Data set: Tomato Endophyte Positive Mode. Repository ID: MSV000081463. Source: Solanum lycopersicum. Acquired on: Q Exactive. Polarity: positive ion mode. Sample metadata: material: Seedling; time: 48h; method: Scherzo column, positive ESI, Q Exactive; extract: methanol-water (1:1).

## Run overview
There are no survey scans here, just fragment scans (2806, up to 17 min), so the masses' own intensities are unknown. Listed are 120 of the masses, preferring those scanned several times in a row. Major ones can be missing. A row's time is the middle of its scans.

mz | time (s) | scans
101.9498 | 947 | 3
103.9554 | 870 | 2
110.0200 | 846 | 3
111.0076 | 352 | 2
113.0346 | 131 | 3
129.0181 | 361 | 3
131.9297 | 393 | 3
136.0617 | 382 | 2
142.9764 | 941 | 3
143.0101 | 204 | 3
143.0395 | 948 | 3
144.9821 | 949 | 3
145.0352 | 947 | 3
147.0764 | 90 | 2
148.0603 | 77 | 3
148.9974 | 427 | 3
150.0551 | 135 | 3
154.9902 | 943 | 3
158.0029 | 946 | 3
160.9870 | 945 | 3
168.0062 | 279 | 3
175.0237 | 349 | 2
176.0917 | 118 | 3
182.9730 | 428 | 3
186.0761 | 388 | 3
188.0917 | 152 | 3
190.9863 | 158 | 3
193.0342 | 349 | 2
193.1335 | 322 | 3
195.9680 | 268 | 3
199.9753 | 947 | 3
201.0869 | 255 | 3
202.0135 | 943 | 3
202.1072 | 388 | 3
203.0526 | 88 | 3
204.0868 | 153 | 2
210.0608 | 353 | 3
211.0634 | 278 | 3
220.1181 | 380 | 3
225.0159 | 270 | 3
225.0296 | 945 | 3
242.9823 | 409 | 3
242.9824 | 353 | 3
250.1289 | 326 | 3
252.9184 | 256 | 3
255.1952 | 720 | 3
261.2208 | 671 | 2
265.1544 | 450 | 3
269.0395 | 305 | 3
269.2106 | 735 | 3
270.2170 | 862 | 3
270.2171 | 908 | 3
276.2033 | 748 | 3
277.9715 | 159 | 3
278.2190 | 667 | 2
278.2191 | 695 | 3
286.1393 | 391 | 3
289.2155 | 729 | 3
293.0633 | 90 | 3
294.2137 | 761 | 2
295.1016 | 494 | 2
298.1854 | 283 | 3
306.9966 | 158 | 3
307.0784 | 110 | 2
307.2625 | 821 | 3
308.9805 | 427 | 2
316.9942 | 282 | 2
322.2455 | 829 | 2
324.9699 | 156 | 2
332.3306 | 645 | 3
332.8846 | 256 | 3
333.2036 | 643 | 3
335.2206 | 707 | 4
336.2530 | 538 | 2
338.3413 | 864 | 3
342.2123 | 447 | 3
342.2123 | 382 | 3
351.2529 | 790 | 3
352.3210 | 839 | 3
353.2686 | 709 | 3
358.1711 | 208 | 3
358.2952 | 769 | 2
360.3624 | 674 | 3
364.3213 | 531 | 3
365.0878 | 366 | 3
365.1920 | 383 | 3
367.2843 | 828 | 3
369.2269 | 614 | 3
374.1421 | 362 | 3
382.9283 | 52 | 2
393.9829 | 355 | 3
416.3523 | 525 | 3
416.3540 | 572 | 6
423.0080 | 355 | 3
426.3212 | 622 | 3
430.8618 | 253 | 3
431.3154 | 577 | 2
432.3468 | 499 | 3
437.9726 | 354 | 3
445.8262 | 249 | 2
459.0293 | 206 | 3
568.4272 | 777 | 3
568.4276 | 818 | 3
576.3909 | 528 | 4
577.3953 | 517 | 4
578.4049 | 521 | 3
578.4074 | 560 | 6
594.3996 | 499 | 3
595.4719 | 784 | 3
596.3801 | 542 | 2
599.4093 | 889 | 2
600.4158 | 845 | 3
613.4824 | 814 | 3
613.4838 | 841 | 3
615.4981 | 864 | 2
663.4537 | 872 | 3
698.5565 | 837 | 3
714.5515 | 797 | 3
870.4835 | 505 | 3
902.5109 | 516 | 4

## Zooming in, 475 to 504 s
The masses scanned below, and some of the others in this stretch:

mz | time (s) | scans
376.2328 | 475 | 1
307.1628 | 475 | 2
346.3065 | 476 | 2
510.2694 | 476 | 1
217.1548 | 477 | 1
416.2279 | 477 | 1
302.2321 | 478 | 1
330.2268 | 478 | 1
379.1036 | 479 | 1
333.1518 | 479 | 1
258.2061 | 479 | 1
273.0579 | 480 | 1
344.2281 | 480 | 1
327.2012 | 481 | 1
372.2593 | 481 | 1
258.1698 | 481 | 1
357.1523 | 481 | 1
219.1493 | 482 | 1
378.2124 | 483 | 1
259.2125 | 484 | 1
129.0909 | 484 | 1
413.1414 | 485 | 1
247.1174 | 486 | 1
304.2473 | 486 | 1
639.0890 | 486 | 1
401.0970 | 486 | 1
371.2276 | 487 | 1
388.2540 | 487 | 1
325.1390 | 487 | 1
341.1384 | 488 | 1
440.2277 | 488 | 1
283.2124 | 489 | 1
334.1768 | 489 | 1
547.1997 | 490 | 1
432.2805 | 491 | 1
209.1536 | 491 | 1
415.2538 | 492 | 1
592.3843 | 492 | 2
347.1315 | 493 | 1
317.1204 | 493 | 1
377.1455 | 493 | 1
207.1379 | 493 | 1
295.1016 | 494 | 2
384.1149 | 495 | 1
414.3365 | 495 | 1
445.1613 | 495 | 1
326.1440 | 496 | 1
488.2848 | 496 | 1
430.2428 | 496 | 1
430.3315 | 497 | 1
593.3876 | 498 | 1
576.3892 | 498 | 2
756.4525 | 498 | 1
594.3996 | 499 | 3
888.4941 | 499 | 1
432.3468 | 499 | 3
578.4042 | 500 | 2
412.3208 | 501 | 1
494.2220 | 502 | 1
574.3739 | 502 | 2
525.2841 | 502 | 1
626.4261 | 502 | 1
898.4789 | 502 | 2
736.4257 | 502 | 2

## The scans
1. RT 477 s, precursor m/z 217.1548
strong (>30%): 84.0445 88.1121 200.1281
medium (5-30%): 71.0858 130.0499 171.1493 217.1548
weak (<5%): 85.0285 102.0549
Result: Fragment formulas: 200.1281 C10H18NO3+, 88.1121 C5H14N+. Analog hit: Theanine | CCNC(=O)CCC(N)C(=O)O | [M+H]+ | delta +42.0470 | +C3H6. Formula C10H20N2O3, [M+H]+. The link is tentative.

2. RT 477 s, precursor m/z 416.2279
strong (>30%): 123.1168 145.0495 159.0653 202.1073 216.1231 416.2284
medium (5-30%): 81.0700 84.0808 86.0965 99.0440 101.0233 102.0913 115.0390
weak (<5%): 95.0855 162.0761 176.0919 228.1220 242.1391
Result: Peaks explained: 216.1231 C10H18NO4+, 202.1073 C9H16NO4+. C20H34NO8+; most likely C20H33NO8 as [M+H]+. No structure assigned.

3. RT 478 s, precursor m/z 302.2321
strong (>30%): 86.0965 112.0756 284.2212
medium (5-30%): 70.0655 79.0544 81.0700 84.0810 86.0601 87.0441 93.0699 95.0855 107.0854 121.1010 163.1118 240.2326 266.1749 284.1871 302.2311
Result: C16H32NO4+; most likely C16H31NO4 as [M+H]+. No structure assigned.

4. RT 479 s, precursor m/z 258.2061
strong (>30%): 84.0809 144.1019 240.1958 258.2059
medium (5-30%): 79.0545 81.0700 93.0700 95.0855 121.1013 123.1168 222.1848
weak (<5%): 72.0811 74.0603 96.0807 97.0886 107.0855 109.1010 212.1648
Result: Peaks explained: 240.1958 C14H26NO2+, 144.1019 C7H14NO2+, 123.1168 C9H15+, 84.0809 C5H10N+. The ion is C14H28NO3+.

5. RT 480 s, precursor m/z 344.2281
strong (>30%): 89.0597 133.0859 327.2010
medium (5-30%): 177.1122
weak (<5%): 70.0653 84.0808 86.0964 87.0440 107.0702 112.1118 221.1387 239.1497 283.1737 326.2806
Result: Fragments: 133.0859 C6H13O3+, 89.0597 C4H9O2+. [M+NH4]+ of C14H30O8: heptaethylene glycol, OCCOCCOCCOCCOCCOCCOCCO. Class: Organooxygen compounds.
Structure candidates for C14H30O8 [M+NH4]+, most likely first: heptaethylene glycol, OCCOCCOCCOCCOCCOCCOCCO, p=0.95; other, p=0.05

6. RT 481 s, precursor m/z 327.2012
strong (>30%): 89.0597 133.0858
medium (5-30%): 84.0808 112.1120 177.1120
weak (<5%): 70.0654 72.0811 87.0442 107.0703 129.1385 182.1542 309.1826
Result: Elutes with scan 5, and the two masses fit one molecule, C14H30O8, as [M+NH4]+ there and [M+H]+ here. Peaks explained: 177.1120 C8H17O4+, 133.0858 C6H13O3+, 89.0597 C4H9O2+. [M+H]+ of C14H30O8: heptaethylene glycol, OCCOCCOCCOCCOCCOCCOCCO. Class: Organooxygen compounds.
Structure candidates for C14H30O8 [M+H]+, most likely first: heptaethylene glycol, OCCOCCOCCOCCOCCOCCOCCO, p=0.96; other, p=0.04

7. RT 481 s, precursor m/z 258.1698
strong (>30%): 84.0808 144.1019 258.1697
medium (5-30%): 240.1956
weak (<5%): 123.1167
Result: The ion is C13H24NO4+.

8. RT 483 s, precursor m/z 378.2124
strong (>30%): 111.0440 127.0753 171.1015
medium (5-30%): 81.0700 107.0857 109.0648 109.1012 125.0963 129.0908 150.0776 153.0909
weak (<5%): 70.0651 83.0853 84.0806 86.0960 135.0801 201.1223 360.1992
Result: Peaks explained: 171.1015 C9H15O3+, 127.0753 C7H11O2+, 111.0440 C6H7O2+. The ion is best explained as C17H32NO8+.

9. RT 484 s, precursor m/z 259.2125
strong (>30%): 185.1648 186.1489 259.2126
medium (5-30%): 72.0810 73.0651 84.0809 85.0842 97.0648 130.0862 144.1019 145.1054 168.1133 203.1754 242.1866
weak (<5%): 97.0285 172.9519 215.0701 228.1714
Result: Assigned product ions: 203.1754 C10H23N2O2+, 186.1489 C10H20NO2+, 185.1648 C10H21N2O+, 144.1019 C7H14NO2+, 84.0809 C5H10N+, 73.0651 C4H9O+. The ion is C12H27N4O2+.

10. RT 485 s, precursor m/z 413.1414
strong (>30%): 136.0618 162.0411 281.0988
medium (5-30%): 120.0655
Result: Marker ions: 136.0618 protonated adenine. C15H20N6O8, seen as [M+H]+. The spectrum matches N6-Threonylcarbamoyladenosine, CC(O)C(NC(=O)Nc1ncnc2c1ncn2C1OC(CO)C(O)C1O)C(=O)O (MSI level 2). Belongs to Nucleosides, nucleotides, and analogues / Purine nucleosides.

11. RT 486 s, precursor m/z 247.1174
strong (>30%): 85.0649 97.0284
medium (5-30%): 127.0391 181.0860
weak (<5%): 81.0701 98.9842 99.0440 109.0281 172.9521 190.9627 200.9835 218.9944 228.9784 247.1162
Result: Fragments: 181.0860 C10H13O3+, 127.0391 C6H7O3+, 97.0284 C5H5O2+, 85.0649 C5H9O+. The ion is C11H19O6+.

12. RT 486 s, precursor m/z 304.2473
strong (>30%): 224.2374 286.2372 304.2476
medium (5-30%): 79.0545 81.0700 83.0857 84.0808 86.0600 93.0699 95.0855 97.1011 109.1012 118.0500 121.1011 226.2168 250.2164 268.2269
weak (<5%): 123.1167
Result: Peaks explained: 286.2372 C16H32NO3+, 268.2269 C16H30NO2+, 250.2164 C16H28NO+, 224.2374 C15H30N+, 95.0855 C7H11+, 81.0700 C6H9+. C16H34NO4+; most likely C16H33NO4 as [M+H]+. No structure assigned.

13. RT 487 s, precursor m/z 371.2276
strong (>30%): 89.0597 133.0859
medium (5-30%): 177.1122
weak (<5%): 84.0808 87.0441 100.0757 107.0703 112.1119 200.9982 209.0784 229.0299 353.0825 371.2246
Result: Assigned ions: 133.0859 C6H13O3+, 89.0597 C4H9O2+. [M+H]+ of C16H34O9: Octaethylene glycol, OCCOCCOCCOCCOCCOCCOCCOCCO. Class: Organooxygen compounds.
Structure candidates for C16H34O9 [M+H]+, most likely first: Octaethylene glycol, OCCOCCOCCOCCOCCOCCOCCOCCO, p=0.91; other, p=0.09

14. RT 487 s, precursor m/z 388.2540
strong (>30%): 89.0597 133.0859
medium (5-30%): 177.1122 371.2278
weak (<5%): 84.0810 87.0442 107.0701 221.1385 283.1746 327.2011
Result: Elutes with scan 13, and the two masses fit one molecule, C16H34O9, as [M+H]+ there and [M+NH4]+ here. Fragments: 371.2278 C16H35O9+, 177.1122 C8H17O4+, 133.0859 C6H13O3+, 89.0597 C4H9O2+, 87.0442 C4H7O2+. [M+NH4]+ of C16H34O9: Octaethylene glycol, OCCOCCOCCOCCOCCOCCOCCOCCO. Class: Organooxygen compounds.
Structure candidates for C16H34O9 [M+NH4]+, most likely first: Octaethylene glycol, OCCOCCOCCOCCOCCOCCOCCOCCO, p=0.91; other, p=0.09

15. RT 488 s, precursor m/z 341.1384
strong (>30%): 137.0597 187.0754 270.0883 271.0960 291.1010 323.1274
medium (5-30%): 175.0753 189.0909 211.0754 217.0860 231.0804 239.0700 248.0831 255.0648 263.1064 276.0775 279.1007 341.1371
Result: Fragments: 291.1010 C19H15O3+, 137.0597 C8H9O2+. The ion is C20H21O5+. Class: Furanoid lignans.

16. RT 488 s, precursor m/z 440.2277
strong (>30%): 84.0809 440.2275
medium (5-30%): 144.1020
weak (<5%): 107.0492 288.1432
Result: Small ions: 144.1020 C7H14NO2+, 84.0809 C5H10N+. Ranked ion formulas (unconfirmed): C22H34NO8+, score 0.88.

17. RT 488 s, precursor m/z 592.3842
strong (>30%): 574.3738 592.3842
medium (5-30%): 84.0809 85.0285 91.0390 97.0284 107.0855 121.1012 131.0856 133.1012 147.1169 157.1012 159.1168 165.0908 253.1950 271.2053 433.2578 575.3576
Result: Assigned product ions: 574.3738 C33H52NO7+, 253.1950 C19H25+, 84.0809 C5H10N+. C33H54NO8+; most likely C33H53NO8 as [M+H]+. No structure assigned. Class: Steroids and steroid derivatives.
Structure candidates for C33H53NO8 [M+H]+, most likely first: CC1CNC2(OC3CC4C5CC=C6CC(OC7OC(CO)C(O)C(O)C7O)CCC6(C)C5CCC4(C)C3C2C)C(O)C1 (in silico), p=0.15; other, p=0.85

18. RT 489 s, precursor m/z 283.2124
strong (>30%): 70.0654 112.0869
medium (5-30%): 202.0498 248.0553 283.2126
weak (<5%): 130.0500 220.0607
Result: Small ions: 112.0869 C5H10N3+, 70.0654 C4H8N+. Ranked ion formulas (unconfirmed): C14H27N4O2+, score 0.46.

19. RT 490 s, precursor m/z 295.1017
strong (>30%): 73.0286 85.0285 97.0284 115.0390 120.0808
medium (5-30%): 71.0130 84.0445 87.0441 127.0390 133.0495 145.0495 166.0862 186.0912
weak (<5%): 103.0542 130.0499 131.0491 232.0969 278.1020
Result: Neutral losses: C6H10O5 to 133.0495, C6H12O6 to 115.0390. Small ions: 115.0390 C5H7O3+, 97.0284 C5H5O2+, 85.0285 C4H5O2+, 84.0445 C4H6NO+, 73.0286 C3H5O2+.

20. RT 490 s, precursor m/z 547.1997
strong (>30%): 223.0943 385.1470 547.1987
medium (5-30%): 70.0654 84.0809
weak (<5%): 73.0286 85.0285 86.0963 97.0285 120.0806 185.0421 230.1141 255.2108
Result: Fragments: 385.1470 C16H26NaO9+, 223.0943 C10H16NaO4+, 85.0285 C4H5O2+. C22H36NaO14+; most likely C22H36O14 as [M+Na]+. No structure assigned.

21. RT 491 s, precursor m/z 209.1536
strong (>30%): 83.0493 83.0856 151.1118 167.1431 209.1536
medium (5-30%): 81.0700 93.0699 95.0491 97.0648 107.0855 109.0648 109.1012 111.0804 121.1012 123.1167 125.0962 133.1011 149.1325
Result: Peaks explained: 167.1431 C11H19O+, 151.1118 C10H15O+, 83.0493 C5H7O+. The ion is C13H21O2+.

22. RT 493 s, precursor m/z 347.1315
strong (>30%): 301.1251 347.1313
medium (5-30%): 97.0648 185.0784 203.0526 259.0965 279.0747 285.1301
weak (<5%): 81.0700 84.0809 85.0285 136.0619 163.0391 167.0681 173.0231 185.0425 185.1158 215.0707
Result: Assigned product ions: 301.1251 C12H22NaO7+, 285.1301 C12H22NaO6+, 203.0526 C6H12NaO6+, 185.0784 C7H14NaO4+, 97.0648 C6H9O+. C13H24NaO9+; most likely C13H24O9 as [M+Na]+. No structure assigned.
Structure candidates for C13H24O9 [M+Na]+, most likely first: O=C(O)C(O)CCCCCOC1OC(CO)C(O)C(O)C1O (in silico), p=0.11; other, p=0.89

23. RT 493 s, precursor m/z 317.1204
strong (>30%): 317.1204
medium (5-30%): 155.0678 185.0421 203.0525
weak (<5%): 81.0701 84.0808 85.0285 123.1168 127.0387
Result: Fragments: 203.0525 C6H12NaO6+, 185.0421 C6H10NaO5+, 155.0678 C6H12NaO3+. C12H22NaO8+; most likely C12H22O8 as [M+Na]+. No structure assigned.

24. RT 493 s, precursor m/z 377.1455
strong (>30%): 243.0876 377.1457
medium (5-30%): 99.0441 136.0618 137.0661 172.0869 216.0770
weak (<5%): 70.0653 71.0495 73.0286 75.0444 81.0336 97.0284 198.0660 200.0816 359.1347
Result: Assigned ions: 243.0876 C12H11N4O2+, 216.0770 C11H10N3O2+, 172.0869 C10H10N3+, 99.0441 C5H7O2+. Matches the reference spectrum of Riboflavin. Formula C17H20N4O6, ion [M+H]+, structure C(C(O)C(O)C(O)CO)n1c2nc(=O)[nH]c(=O)c-2nc2cc(C)c(C)cc21. Class: Organoheterocyclic compounds > Pteridines and derivatives.

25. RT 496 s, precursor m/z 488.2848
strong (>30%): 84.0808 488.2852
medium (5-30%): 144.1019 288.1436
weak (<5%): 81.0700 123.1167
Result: Ranked ion formulas (unconfirmed): C24H42NO9+, score 0.87. Assuming C24H42NO9+: fragment formulas: 288.1436 C13H22NO6+, 123.1167 C9H15+.

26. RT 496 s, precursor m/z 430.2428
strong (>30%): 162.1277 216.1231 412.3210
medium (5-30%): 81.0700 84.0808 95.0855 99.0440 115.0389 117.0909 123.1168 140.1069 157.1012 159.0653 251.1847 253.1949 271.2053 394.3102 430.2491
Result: The ion is C21H36NO8+. This scan alone may not settle the call.

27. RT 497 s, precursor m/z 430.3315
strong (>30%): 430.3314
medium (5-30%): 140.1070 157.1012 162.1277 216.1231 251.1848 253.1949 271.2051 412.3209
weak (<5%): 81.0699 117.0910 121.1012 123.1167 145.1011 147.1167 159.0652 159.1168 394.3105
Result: Neutral losses: H2O to 412.3209, 2 H2O to 394.3105. Assigned ions: 412.3209 C27H42NO2+, 162.1277 C11H16N+. C27H44NO3+; most likely C27H43NO3 as [M+H]+. No structure assigned. Class: Steroids and steroid derivatives.

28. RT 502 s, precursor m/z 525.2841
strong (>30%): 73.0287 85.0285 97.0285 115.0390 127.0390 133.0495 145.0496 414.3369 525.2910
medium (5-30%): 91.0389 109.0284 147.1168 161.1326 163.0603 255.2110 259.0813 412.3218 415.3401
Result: Small ions: 145.0496 C6H9O4+, 127.0390 C6H7O3+, 97.0285 C5H5O2+, 85.0285 C4H5O2+, 73.0287 C3H5O2+. Ranked ion formulas (unconfirmed): C31H41O7+, score 0.61.

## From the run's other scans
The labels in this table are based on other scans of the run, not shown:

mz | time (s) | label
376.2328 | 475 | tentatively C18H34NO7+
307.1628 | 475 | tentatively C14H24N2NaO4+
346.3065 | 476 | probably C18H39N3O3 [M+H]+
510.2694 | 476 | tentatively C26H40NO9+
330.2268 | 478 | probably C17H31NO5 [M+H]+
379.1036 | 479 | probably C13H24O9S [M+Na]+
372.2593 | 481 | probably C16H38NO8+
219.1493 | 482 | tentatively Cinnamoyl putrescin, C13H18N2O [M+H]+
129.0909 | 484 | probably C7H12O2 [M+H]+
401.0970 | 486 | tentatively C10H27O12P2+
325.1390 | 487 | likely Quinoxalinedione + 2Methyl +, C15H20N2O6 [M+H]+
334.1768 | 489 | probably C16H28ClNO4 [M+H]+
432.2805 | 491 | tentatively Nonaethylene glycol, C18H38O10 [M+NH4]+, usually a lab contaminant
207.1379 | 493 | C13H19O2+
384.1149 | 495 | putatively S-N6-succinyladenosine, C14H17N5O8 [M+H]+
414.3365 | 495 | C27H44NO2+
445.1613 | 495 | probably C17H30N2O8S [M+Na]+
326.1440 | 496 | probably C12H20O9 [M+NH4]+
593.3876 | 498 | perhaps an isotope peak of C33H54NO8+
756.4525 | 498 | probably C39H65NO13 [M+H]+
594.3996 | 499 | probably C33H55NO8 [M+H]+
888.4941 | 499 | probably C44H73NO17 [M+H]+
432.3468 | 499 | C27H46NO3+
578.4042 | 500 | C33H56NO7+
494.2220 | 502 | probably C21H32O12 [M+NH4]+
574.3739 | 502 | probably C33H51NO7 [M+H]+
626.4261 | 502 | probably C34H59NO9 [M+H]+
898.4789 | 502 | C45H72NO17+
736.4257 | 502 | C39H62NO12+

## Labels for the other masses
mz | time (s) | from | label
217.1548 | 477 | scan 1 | probably C10H20N2O3 [M+H]+
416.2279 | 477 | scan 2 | probably C20H33NO8 [M+H]+
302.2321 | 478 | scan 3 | probably C16H31NO4 [M+H]+
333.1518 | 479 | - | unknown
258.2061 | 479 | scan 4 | C14H28NO3+
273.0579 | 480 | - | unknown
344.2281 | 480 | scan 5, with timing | probably [M+NH4]+ of the molecule that gives 327.2012 (heptaethylene glycol), usually a lab contaminant
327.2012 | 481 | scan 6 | heptaethylene glycol, C14H30O8 [M+H]+, usually a lab contaminant
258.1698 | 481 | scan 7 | C13H24NO4+
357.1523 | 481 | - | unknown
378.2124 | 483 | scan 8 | C17H32NO8+
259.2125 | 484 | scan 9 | C12H27N4O2+
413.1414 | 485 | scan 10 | putatively N6-Threonylcarbamoyladenosine, C15H20N6O8 [M+H]+
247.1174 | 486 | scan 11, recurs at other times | C11H19O6+ (perhaps background, or a peak's tail)
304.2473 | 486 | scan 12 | probably C16H33NO4 [M+H]+
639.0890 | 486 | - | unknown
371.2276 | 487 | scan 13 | Octaethylene glycol, C16H34O9 [M+H]+, usually a lab contaminant
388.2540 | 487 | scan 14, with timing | probably [M+NH4]+ of the molecule that gives 371.2276 (Octaethylene glycol), usually a lab contaminant
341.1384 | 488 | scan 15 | C20H21O5+
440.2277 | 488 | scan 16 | unknown
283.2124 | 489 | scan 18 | unknown
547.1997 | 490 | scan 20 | probably C22H36O14 [M+Na]+
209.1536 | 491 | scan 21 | C13H21O2+
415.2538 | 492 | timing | probably [M+H]+ of the molecule that gives 432.2805 (tentatively Nonaethylene glycol), usually a lab contaminant
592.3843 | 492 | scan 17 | probably C33H53NO8 [M+H]+
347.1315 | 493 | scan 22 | probably C13H24O9 [M+Na]+
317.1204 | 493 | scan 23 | probably C12H22O8 [M+Na]+
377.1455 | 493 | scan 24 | putatively Riboflavin, C17H20N4O6 [M+H]+
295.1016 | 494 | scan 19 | unknown
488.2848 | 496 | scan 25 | unknown
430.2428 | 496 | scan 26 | probably C21H36NO8+
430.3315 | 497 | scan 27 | probably C27H43NO3 [M+H]+
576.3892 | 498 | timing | probably [M+H-H2O]+ of the molecule that gives 594.3996 (C33H55NO8)
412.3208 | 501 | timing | probably [M+H-H2O]+ of the molecule that gives 430.3315 (C27H43NO3)
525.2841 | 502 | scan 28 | unknown

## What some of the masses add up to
- At 481 s, 2 masses probably come from one molecule, heptaethylene glycol (C14H30O8), usually a lab contaminant: 327.2012 [M+H]+ and 344.2281 [M+NH4]+.
- At 487 s, 2 masses probably come from one molecule, Octaethylene glycol (C16H34O9), usually a lab contaminant: 371.2276 [M+H]+ and 388.2540 [M+NH4]+.
- At 491 s, 2 masses probably come from one molecule, tentatively Nonaethylene glycol (C18H38O10), usually a lab contaminant: 432.2805 [M+NH4]+ and 415.2538 [M+H]+.
- At 497 s, 2 masses probably come from one molecule, C27H43NO3: 430.3315 [M+H]+ and 412.3208 [M+H-H2O]+.
- At 499 s, 2 masses probably come from one molecule, C33H55NO8: 594.3996 [M+H]+ and 576.3892 [M+H-H2O]+.